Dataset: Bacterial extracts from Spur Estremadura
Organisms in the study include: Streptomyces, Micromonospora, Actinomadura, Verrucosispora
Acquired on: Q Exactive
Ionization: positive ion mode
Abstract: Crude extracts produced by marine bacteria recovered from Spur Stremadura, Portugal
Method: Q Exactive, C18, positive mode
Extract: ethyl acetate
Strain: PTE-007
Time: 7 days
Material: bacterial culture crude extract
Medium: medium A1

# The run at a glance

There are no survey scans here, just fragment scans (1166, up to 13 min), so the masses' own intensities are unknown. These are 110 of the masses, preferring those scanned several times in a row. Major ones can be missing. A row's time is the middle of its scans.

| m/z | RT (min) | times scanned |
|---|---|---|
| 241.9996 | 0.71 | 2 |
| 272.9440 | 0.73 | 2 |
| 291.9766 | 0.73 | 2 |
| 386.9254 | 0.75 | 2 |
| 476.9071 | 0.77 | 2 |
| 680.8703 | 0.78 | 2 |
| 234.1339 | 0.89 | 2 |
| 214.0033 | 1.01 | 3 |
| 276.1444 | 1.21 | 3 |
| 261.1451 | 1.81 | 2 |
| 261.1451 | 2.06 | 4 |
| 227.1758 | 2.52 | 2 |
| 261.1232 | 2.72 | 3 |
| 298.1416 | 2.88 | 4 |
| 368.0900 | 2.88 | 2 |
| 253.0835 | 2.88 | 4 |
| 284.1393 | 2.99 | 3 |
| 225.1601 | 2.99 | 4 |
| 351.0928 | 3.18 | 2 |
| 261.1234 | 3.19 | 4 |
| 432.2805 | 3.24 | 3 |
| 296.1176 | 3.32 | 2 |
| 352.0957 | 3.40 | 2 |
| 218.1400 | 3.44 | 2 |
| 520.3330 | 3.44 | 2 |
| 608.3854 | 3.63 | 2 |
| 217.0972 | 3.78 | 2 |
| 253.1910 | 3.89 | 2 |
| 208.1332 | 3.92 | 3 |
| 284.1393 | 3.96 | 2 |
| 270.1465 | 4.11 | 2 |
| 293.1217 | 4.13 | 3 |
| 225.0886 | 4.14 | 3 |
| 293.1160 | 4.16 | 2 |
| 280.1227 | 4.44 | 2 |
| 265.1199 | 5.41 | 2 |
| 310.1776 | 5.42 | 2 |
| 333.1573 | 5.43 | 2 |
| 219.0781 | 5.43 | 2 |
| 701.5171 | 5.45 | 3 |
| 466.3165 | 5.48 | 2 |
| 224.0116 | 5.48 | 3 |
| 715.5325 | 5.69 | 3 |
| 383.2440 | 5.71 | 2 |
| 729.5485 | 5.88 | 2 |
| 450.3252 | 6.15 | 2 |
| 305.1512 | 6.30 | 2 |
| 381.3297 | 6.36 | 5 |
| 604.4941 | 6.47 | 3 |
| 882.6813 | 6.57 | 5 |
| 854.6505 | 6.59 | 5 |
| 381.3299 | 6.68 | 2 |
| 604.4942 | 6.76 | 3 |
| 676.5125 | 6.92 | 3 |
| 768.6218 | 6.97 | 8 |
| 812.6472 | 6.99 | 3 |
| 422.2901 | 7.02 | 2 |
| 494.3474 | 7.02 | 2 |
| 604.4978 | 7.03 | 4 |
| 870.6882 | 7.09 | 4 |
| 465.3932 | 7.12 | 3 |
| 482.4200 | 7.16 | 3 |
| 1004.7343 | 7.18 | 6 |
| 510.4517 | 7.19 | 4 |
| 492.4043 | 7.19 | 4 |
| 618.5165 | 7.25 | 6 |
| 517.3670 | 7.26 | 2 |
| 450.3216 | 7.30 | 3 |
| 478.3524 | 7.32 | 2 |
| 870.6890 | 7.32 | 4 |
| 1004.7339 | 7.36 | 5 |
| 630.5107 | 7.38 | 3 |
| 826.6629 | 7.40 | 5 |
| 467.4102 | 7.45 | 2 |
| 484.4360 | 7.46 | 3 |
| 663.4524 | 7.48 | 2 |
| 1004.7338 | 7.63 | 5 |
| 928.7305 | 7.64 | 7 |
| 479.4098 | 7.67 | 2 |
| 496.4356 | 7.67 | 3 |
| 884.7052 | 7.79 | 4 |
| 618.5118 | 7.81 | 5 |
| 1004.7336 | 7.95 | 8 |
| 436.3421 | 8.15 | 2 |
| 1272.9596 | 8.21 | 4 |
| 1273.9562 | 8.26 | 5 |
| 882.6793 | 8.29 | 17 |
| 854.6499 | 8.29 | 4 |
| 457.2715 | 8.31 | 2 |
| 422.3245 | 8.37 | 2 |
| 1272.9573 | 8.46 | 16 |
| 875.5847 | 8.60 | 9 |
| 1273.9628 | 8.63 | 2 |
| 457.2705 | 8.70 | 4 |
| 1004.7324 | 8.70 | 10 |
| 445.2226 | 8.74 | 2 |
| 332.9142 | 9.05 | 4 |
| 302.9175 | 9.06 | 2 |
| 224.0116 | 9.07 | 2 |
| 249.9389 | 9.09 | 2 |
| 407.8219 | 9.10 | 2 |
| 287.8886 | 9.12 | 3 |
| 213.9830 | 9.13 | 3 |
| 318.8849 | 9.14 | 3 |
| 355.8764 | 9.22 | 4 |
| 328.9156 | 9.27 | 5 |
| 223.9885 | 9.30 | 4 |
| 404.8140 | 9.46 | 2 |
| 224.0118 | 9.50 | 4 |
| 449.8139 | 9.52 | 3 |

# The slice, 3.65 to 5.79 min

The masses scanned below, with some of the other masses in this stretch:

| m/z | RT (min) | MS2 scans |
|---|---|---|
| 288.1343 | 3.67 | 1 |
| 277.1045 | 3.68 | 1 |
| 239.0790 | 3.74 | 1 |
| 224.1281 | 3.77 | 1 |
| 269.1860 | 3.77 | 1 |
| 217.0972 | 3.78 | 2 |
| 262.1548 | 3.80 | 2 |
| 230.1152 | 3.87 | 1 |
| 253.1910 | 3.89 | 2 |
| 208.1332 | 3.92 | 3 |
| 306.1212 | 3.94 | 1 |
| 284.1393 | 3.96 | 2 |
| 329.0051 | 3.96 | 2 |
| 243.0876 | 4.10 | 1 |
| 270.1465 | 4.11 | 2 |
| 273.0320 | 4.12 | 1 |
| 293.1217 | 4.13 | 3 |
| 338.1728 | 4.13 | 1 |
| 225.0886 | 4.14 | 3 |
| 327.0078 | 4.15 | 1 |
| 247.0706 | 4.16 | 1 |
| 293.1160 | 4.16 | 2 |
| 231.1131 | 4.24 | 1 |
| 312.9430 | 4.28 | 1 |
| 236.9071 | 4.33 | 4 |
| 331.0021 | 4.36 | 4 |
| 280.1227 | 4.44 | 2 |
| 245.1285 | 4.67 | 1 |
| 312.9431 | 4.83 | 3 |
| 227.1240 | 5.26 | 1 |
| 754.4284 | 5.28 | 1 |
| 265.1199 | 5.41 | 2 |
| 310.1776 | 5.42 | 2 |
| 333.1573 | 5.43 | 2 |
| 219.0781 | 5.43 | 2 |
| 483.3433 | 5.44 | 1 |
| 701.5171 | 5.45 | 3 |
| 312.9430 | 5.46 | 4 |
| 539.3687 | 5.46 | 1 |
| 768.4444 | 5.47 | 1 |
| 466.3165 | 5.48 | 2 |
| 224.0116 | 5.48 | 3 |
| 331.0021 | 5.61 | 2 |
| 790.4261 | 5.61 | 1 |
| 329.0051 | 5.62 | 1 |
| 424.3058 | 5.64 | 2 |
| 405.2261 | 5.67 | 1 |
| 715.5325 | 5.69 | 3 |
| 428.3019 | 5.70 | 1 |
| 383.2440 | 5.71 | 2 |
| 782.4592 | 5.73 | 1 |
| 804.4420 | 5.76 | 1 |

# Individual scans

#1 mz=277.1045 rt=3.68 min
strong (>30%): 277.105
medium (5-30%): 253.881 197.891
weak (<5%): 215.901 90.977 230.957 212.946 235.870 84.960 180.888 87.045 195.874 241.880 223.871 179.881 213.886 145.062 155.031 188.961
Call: Best ion formula, uncertain: C13H18NaO5+. Another ion of the same compound would help confirm this.

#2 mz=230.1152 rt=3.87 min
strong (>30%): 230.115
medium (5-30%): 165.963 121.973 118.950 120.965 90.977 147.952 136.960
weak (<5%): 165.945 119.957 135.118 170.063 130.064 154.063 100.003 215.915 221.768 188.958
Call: The ion is C12H17NNaO2+. Another ion of the same compound would help confirm this.

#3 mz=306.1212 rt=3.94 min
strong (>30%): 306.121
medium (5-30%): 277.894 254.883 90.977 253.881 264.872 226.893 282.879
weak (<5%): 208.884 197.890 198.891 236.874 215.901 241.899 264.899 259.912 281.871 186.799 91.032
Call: The ion is C16H17N3NaO2+. Another ion of the same compound would help confirm this.

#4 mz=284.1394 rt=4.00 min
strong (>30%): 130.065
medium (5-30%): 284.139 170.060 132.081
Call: cyclo(L-Trp-L-Pro), C16H17N3O2, [M+H]+, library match (level 2). SMILES O=C1NC(Cc2c[nH]c3ccccc23)C(=O)N2CCCC12. Belongs to Organic acids and derivatives / Carboxylic acids and derivatives.
Fragment ions: 284.139 = precursor; 170.060 = C11H8NO+; 132.081 = C9H10N+ (piece *Cc1c[nH]c2ccccc12); 130.065 = C9H8N+ indolylmethyl (quinolinium)

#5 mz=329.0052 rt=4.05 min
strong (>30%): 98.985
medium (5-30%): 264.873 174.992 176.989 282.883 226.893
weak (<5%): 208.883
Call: Likely inorganic or metal-containing ion. Confidence 0.80.

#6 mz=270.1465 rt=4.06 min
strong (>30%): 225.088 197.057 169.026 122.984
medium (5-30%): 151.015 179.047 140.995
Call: Best ion formula, uncertain: C10H25NO5P+. Confidence 0.64.
Fragment ions: 225.088 = C8H18O5P+ (loss of C2H7N); 197.057 = C6H14O5P+ (loss of C4H11N); 169.026 = C4H10O5P+; 140.995 = C2H6O5P+; 122.984 = C2H4O4P+
Ranked candidates for C10H21O5P [M+NH4]+: butyl 2-diethoxyphosphorylacetate, CCCCOC(=O)CP(=O)(OCC)OCC: 7%; ethyl 2-[butoxy(ethoxy)phosphoryl]acetate, CCCCOP(=O)(CC(=O)OCC)OCC: 4%; tert-butyl 2-diethoxyphosphorylacetate, CCOP(=O)(CC(=O)OC(C)(C)C)OCC: 4%; something else: 85%

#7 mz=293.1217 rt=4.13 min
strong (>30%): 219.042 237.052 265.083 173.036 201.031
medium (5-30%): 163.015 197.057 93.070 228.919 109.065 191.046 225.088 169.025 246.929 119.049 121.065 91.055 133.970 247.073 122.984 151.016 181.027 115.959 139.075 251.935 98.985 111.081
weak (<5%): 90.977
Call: By mass alone: 93.070 C7H9+, 91.055 C7H7+.

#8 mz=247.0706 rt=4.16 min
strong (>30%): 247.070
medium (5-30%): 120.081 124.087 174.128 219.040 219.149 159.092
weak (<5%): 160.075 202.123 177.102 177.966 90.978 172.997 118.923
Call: Precursor loses C2H4 to 219.040. By mass alone: 159.092 C10H11N2+, 120.081 C8H10N+. Often a marker: 159.092 (tryptophan immonium), 120.081 (phenylalanine immonium); isomers are possible.

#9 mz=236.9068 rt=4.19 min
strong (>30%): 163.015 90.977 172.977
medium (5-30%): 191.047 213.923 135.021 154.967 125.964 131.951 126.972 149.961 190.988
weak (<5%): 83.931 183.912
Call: Likely inorganic or metal-containing ion. This scan alone may not settle the call. Confidence 0.78.

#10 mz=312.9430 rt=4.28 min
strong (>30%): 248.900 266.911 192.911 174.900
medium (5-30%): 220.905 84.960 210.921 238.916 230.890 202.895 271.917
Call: Likely inorganic or metal-containing ion. Confidence 0.80.

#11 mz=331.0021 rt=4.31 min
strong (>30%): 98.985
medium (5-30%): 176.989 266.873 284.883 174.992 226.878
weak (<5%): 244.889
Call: Likely inorganic or metal-containing ion. Confidence 0.80.

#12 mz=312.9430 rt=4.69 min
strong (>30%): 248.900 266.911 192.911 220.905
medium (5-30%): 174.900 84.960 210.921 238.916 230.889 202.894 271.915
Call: Likely inorganic or metal-containing ion. Confidence 0.80.

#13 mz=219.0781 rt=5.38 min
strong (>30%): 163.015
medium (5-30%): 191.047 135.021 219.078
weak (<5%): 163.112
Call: Ion C9H16O4P+, likely [M+H]+ of C9H15O4P; structure open. Confidence 0.75.
Fragment ions: 219.078 = precursor; 191.047 = C7H12O4P+ (loss of C2H4); 163.015 = C5H8O4P+ (loss of C4H8); 135.021 = C4H8O3P+ (loss of C5H8O)
Ranked candidates for C9H15O4P [M+H]+: 3-(diethoxyphosphorylmethyl)furan, CCOP(=O)(Cc1ccoc1)OCC: 11%; 2-(diethoxyphosphorylmethyl)furan, CCOP(=O)(Cc1ccco1)OCC: 8%; CCOP(=O)(OCC)c1ccoc1C (in silico): 5%; 4-diethoxyphosphoryl-2-methylfuran, CCOP(=O)(OCC)c1coc(C)c1: 3%; something else: 73%

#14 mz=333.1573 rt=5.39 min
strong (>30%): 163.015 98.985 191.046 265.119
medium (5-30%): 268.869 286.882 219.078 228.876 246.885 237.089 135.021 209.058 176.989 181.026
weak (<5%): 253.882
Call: Formula candidates: C14H26N2O5P+, score 0.12.

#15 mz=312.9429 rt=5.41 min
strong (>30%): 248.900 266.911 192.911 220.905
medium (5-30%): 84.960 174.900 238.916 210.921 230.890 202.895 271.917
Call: Likely inorganic or metal-containing ion. Confidence 0.80.

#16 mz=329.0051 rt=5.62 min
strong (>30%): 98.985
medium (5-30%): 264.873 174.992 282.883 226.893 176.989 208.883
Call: Likely inorganic or metal-containing ion. Confidence 0.80.

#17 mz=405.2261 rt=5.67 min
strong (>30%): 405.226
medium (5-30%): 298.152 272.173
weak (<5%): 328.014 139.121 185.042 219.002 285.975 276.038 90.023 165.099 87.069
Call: Ion C22H30N4NaO2+, likely [M+Na]+ of C22H30N4O2; structure open. Confidence 0.87. Class: Benzene and substituted derivatives.
Fragment ions: 405.226 = precursor; 298.152 = C15H21N3NaO2+; 272.173 = C14H23N3NaO+; 139.121 = C6H16N2Na+
Ranked candidates for C22H30N4O2 [M+Na]+: 1-benzyl-3-[6-(benzylcarbamoylamino)hexyl]urea, O=C(NCCCCCCNC(=O)NCc1ccccc1)NCc1ccccc1: 13%; Cc1ccc(NC(=O)NCCCCCCNC(=O)Nc2ccc(C)cc2)cc1: 11%; something else: 76%

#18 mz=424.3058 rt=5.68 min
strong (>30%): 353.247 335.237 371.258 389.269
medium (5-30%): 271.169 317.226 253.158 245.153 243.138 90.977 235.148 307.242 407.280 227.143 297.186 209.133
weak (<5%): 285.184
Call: [M+NH4]+ of C24H38O5; best candidate, uncertain: 7-Ketodeoxycholic acid, CC(CCC(=O)O)C1CCC2C3C(=O)CC4CC(O)CCC4(C)C3CC(O)C12C. Confidence 0.65. Class: Steroids and steroid derivatives.
Fragment ions: 407.280 = C24H39O5+ (loss of NH3); 389.269 = C24H37O4+ (loss of H2O + NH3); 371.258 = C24H35O3+ (loss of 2 H2O + NH3); 353.247 = C24H33O2+; 335.237 = C24H31O+; 307.242 = C23H31+; 227.143 = C16H19O+; 209.133 = C16H17+
Ranked candidates for C24H38O5 [M+NH4]+: 7-Ketodeoxycholic acid, CC(CCC(=O)O)C1CCC2C3C(=O)CC4CC(O)CCC4(C)C3CC(O)C12C: 65%; something else: 35%

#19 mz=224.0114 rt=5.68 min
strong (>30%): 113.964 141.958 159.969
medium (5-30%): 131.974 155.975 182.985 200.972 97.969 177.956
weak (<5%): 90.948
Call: Likely inorganic or metal-containing ion. Confidence 0.80.

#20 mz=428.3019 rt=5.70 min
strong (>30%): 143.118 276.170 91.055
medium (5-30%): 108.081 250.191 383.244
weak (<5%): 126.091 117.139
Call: Precursor loses C2H7N to 383.244. By mass alone: 108.081 C7H10N+, 91.055 C7H7+. Often a marker: 91.055 (benzyl or tropylium); isomers are possible.

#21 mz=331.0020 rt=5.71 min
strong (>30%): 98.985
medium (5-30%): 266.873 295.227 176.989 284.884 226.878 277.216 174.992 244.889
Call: Likely inorganic or metal-containing ion. Confidence 0.80.

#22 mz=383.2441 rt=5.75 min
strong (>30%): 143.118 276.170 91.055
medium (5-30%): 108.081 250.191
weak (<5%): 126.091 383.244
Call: Appears at about the same time as scan 17, and together they fit one molecule, C22H30N4O2, as [M+Na]+ there and [M+H]+ here. Likely 1-benzyl-3-[6-(benzylcarbamoylamino)hexyl]urea, O=C(NCCCCCCNC(=O)NCc1ccccc1)NCc1ccccc1 (C22H30N4O2, [M+H]+). Confidence 0.74. Class: Benzene and substituted derivatives.
Fragment ions: 383.244 = precursor; 276.170 = C15H22N3O2+ (piece *C(=O)NCCCCCCNC(=O)NCc1ccccc1); 250.191 = C14H24N3O+ (piece *NCCCCCCNC(=O)NCc1ccccc1); 143.118 = C7H15N2O+; 126.091 = C7H12NO+; 108.081 = C7H10N+ (piece *NCc1ccccc1); 91.055 = C7H7+ benzyl/tropylium
Ranked candidates for C22H30N4O2 [M+H]+: 1-benzyl-3-[6-(benzylcarbamoylamino)hexyl]urea, O=C(NCCCCCCNC(=O)NCc1ccccc1)NCc1ccccc1: 74%; something else: 26%

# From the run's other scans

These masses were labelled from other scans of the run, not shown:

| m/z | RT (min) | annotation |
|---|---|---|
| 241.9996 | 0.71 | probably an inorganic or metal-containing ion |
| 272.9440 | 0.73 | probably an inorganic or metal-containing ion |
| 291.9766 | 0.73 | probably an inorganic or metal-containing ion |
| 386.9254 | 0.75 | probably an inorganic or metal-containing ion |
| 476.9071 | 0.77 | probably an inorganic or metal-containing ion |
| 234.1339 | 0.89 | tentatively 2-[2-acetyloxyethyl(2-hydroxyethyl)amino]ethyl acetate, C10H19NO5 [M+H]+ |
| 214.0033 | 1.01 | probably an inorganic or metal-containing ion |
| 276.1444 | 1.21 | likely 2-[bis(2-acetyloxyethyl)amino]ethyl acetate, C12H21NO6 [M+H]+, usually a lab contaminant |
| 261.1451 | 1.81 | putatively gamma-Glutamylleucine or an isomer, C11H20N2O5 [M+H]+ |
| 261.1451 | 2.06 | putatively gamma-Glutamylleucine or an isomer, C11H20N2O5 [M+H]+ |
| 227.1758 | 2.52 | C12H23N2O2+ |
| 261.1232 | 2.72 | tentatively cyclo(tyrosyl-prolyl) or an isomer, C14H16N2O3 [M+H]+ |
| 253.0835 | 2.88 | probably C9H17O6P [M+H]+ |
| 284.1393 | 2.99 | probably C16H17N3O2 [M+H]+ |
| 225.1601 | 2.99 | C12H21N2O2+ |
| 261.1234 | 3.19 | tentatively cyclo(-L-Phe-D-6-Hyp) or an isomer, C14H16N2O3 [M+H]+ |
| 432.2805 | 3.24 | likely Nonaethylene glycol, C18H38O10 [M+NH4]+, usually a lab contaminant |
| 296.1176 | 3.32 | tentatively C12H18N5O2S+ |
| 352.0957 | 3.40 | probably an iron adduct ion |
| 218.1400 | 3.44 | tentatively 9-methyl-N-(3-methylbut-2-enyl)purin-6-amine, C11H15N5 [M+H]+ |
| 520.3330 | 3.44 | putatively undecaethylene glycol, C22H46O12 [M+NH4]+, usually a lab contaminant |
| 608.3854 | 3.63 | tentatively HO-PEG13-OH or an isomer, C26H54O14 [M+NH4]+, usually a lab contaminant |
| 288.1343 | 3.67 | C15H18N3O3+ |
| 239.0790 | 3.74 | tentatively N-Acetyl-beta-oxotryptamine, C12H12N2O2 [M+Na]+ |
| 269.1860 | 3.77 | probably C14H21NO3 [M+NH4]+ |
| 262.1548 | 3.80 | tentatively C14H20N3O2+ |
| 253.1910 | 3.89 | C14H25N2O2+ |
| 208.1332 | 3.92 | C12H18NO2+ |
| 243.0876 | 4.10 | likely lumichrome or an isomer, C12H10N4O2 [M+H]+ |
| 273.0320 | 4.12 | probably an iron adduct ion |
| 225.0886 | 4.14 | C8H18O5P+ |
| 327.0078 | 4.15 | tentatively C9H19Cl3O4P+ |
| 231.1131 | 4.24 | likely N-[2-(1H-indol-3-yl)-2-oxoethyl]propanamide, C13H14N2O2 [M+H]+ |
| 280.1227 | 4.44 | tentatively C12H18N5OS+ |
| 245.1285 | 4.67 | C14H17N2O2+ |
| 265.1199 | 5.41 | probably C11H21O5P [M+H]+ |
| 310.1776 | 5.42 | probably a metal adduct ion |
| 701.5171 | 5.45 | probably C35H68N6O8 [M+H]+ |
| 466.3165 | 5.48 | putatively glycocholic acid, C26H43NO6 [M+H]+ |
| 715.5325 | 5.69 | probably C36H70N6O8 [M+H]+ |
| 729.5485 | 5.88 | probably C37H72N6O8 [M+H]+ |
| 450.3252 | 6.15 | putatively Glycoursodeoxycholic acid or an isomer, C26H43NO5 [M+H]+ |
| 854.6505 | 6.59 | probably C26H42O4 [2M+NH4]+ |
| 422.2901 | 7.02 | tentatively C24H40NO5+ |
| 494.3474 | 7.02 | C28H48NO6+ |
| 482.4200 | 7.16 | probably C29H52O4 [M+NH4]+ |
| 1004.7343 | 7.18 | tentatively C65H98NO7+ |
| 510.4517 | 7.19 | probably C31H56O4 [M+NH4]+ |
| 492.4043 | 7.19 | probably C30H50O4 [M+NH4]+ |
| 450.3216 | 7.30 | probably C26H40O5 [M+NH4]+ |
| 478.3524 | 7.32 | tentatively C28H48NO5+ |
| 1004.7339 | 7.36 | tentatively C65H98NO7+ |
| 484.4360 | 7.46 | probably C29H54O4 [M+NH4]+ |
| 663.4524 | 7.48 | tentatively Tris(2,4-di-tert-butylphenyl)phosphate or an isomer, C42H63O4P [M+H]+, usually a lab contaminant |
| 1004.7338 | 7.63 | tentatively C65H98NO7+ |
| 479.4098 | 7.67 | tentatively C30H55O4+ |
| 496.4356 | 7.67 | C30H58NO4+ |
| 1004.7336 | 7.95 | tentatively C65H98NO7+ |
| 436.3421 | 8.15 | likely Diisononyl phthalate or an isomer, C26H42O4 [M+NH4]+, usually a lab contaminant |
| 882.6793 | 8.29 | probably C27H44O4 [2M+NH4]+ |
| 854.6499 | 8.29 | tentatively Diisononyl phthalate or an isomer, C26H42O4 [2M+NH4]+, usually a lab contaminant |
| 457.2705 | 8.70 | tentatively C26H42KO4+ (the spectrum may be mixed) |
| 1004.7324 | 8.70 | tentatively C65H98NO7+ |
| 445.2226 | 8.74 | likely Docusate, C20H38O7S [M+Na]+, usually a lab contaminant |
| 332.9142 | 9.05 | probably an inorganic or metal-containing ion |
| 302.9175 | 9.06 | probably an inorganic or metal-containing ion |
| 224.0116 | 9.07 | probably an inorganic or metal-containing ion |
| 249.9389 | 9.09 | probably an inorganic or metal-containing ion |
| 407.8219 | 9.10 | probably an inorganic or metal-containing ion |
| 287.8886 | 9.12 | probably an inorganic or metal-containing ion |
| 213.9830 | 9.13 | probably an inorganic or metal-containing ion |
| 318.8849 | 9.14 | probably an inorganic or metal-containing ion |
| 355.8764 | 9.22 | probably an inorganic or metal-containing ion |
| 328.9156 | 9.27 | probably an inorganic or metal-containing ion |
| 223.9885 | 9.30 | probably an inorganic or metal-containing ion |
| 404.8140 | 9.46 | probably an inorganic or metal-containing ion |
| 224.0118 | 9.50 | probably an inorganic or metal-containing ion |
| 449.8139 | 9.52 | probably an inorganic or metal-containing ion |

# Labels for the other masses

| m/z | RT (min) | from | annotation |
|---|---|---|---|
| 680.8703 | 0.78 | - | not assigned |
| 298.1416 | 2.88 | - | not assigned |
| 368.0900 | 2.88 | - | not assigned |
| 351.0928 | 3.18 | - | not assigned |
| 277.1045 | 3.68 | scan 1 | tentatively C13H18NaO5+ |
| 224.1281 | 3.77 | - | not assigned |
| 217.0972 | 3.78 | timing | probably [M+H]+ of the molecule that gives 239.0790 (tentatively N-Acetyl-beta-oxotryptamine) |
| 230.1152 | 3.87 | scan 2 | probably C12H17NNaO2+ |
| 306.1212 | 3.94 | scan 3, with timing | probably [M+Na]+ of the molecule that gives 284.1393 (putatively cyclo(L-Trp-L-Pro)) |
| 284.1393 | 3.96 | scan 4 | putatively cyclo(L-Trp-L-Pro), C16H17N3O2 [M+H]+ |
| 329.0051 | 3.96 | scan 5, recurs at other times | probably an inorganic or metal-containing ion (perhaps background, or a peak's tail) |
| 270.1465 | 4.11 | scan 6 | tentatively C10H25NO5P+ |
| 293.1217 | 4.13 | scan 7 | not assigned |
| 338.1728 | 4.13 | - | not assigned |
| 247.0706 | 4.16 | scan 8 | not assigned |
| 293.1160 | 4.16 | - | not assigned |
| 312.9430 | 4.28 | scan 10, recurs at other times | probably an inorganic or metal-containing ion (perhaps background, or a peak's tail) |
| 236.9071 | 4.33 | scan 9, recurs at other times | probably an inorganic or metal-containing ion (perhaps background, or a peak's tail) |
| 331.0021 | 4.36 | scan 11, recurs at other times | probably an inorganic or metal-containing ion (perhaps background, or a peak's tail) |
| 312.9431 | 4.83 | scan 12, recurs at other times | probably an inorganic or metal-containing ion (perhaps background, or a peak's tail) |
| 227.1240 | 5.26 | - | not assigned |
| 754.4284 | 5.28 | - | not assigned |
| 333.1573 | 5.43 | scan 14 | not assigned |
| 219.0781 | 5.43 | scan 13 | probably C9H15O4P [M+H]+ |
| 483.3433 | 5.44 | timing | probably [M+NH4]+ of the molecule that gives 466.3165 (putatively glycocholic acid) |
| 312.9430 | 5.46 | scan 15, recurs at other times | probably an inorganic or metal-containing ion (perhaps background, or a peak's tail) |
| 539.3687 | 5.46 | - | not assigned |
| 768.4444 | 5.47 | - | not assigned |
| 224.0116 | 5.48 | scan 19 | probably an inorganic or metal-containing ion |
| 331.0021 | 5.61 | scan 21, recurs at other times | probably an inorganic or metal-containing ion (perhaps background, or a peak's tail) |
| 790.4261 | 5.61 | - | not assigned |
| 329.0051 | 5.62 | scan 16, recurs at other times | probably an inorganic or metal-containing ion (perhaps background, or a peak's tail) |
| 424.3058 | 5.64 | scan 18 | tentatively 7-Ketodeoxycholic acid, C24H38O5 [M+NH4]+ |
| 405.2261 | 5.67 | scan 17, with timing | probably [M+Na]+ of the molecule that gives 383.2440 (C22H30N4O2), usually a lab contaminant |
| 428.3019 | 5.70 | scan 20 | not assigned |
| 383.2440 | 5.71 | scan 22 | likely 1-benzyl-3-[6-(benzylcarbamoylamino)hexyl]urea, C22H30N4O2 [M+H]+, usually a lab contaminant |
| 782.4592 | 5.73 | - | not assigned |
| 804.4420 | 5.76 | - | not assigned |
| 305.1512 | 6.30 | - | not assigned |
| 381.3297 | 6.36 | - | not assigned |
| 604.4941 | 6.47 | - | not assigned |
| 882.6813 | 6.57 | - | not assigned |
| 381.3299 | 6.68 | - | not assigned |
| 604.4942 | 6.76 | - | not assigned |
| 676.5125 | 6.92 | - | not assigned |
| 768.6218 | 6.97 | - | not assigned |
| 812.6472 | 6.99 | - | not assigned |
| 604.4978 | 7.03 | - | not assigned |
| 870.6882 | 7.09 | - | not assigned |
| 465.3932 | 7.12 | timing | probably [M+H]+ of the molecule that gives 482.4200 (C29H52O4) |
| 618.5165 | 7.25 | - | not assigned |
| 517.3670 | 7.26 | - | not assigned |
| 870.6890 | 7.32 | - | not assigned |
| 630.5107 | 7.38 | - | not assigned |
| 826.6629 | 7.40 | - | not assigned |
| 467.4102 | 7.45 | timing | probably [M+H]+ of the molecule that gives 484.4360 (C29H54O4) |
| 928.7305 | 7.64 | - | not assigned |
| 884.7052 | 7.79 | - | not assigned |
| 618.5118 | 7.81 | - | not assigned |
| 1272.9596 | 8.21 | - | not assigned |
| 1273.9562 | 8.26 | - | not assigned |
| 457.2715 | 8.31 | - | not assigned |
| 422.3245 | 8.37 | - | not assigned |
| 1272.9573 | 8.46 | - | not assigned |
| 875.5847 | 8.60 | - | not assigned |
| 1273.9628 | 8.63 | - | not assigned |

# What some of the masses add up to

- At 3.74 min, 2 masses probably come from one molecule, tentatively N-Acetyl-beta-oxotryptamine (C12H12N2O2): 239.0790 [M+Na]+ and 217.0972 [M+H]+.
- At 3.96 min, 2 masses probably come from one molecule, putatively cyclo(L-Trp-L-Pro) (C16H17N3O2): 284.1393 [M+H]+ and 306.1212 [M+Na]+.
- At 5.48 min, 2 masses probably come from one molecule, putatively glycocholic acid (C26H43NO6): 466.3165 [M+H]+ and 483.3433 [M+NH4]+.
- At 5.71 min, 2 masses probably come from one molecule, likely 1-benzyl-3-[6-(benzylcarbamoylamino)hexyl]urea (C22H30N4O2), usually a lab contaminant: 383.2440 [M+H]+ and 405.2261 [M+Na]+.
- At 7.16 min, 2 masses probably come from one molecule, C29H52O4: 482.4200 [M+NH4]+ and 465.3932 [M+H]+.
- At 7.46 min, 2 masses probably come from one molecule, C29H54O4: 484.4360 [M+NH4]+ and 467.4102 [M+H]+.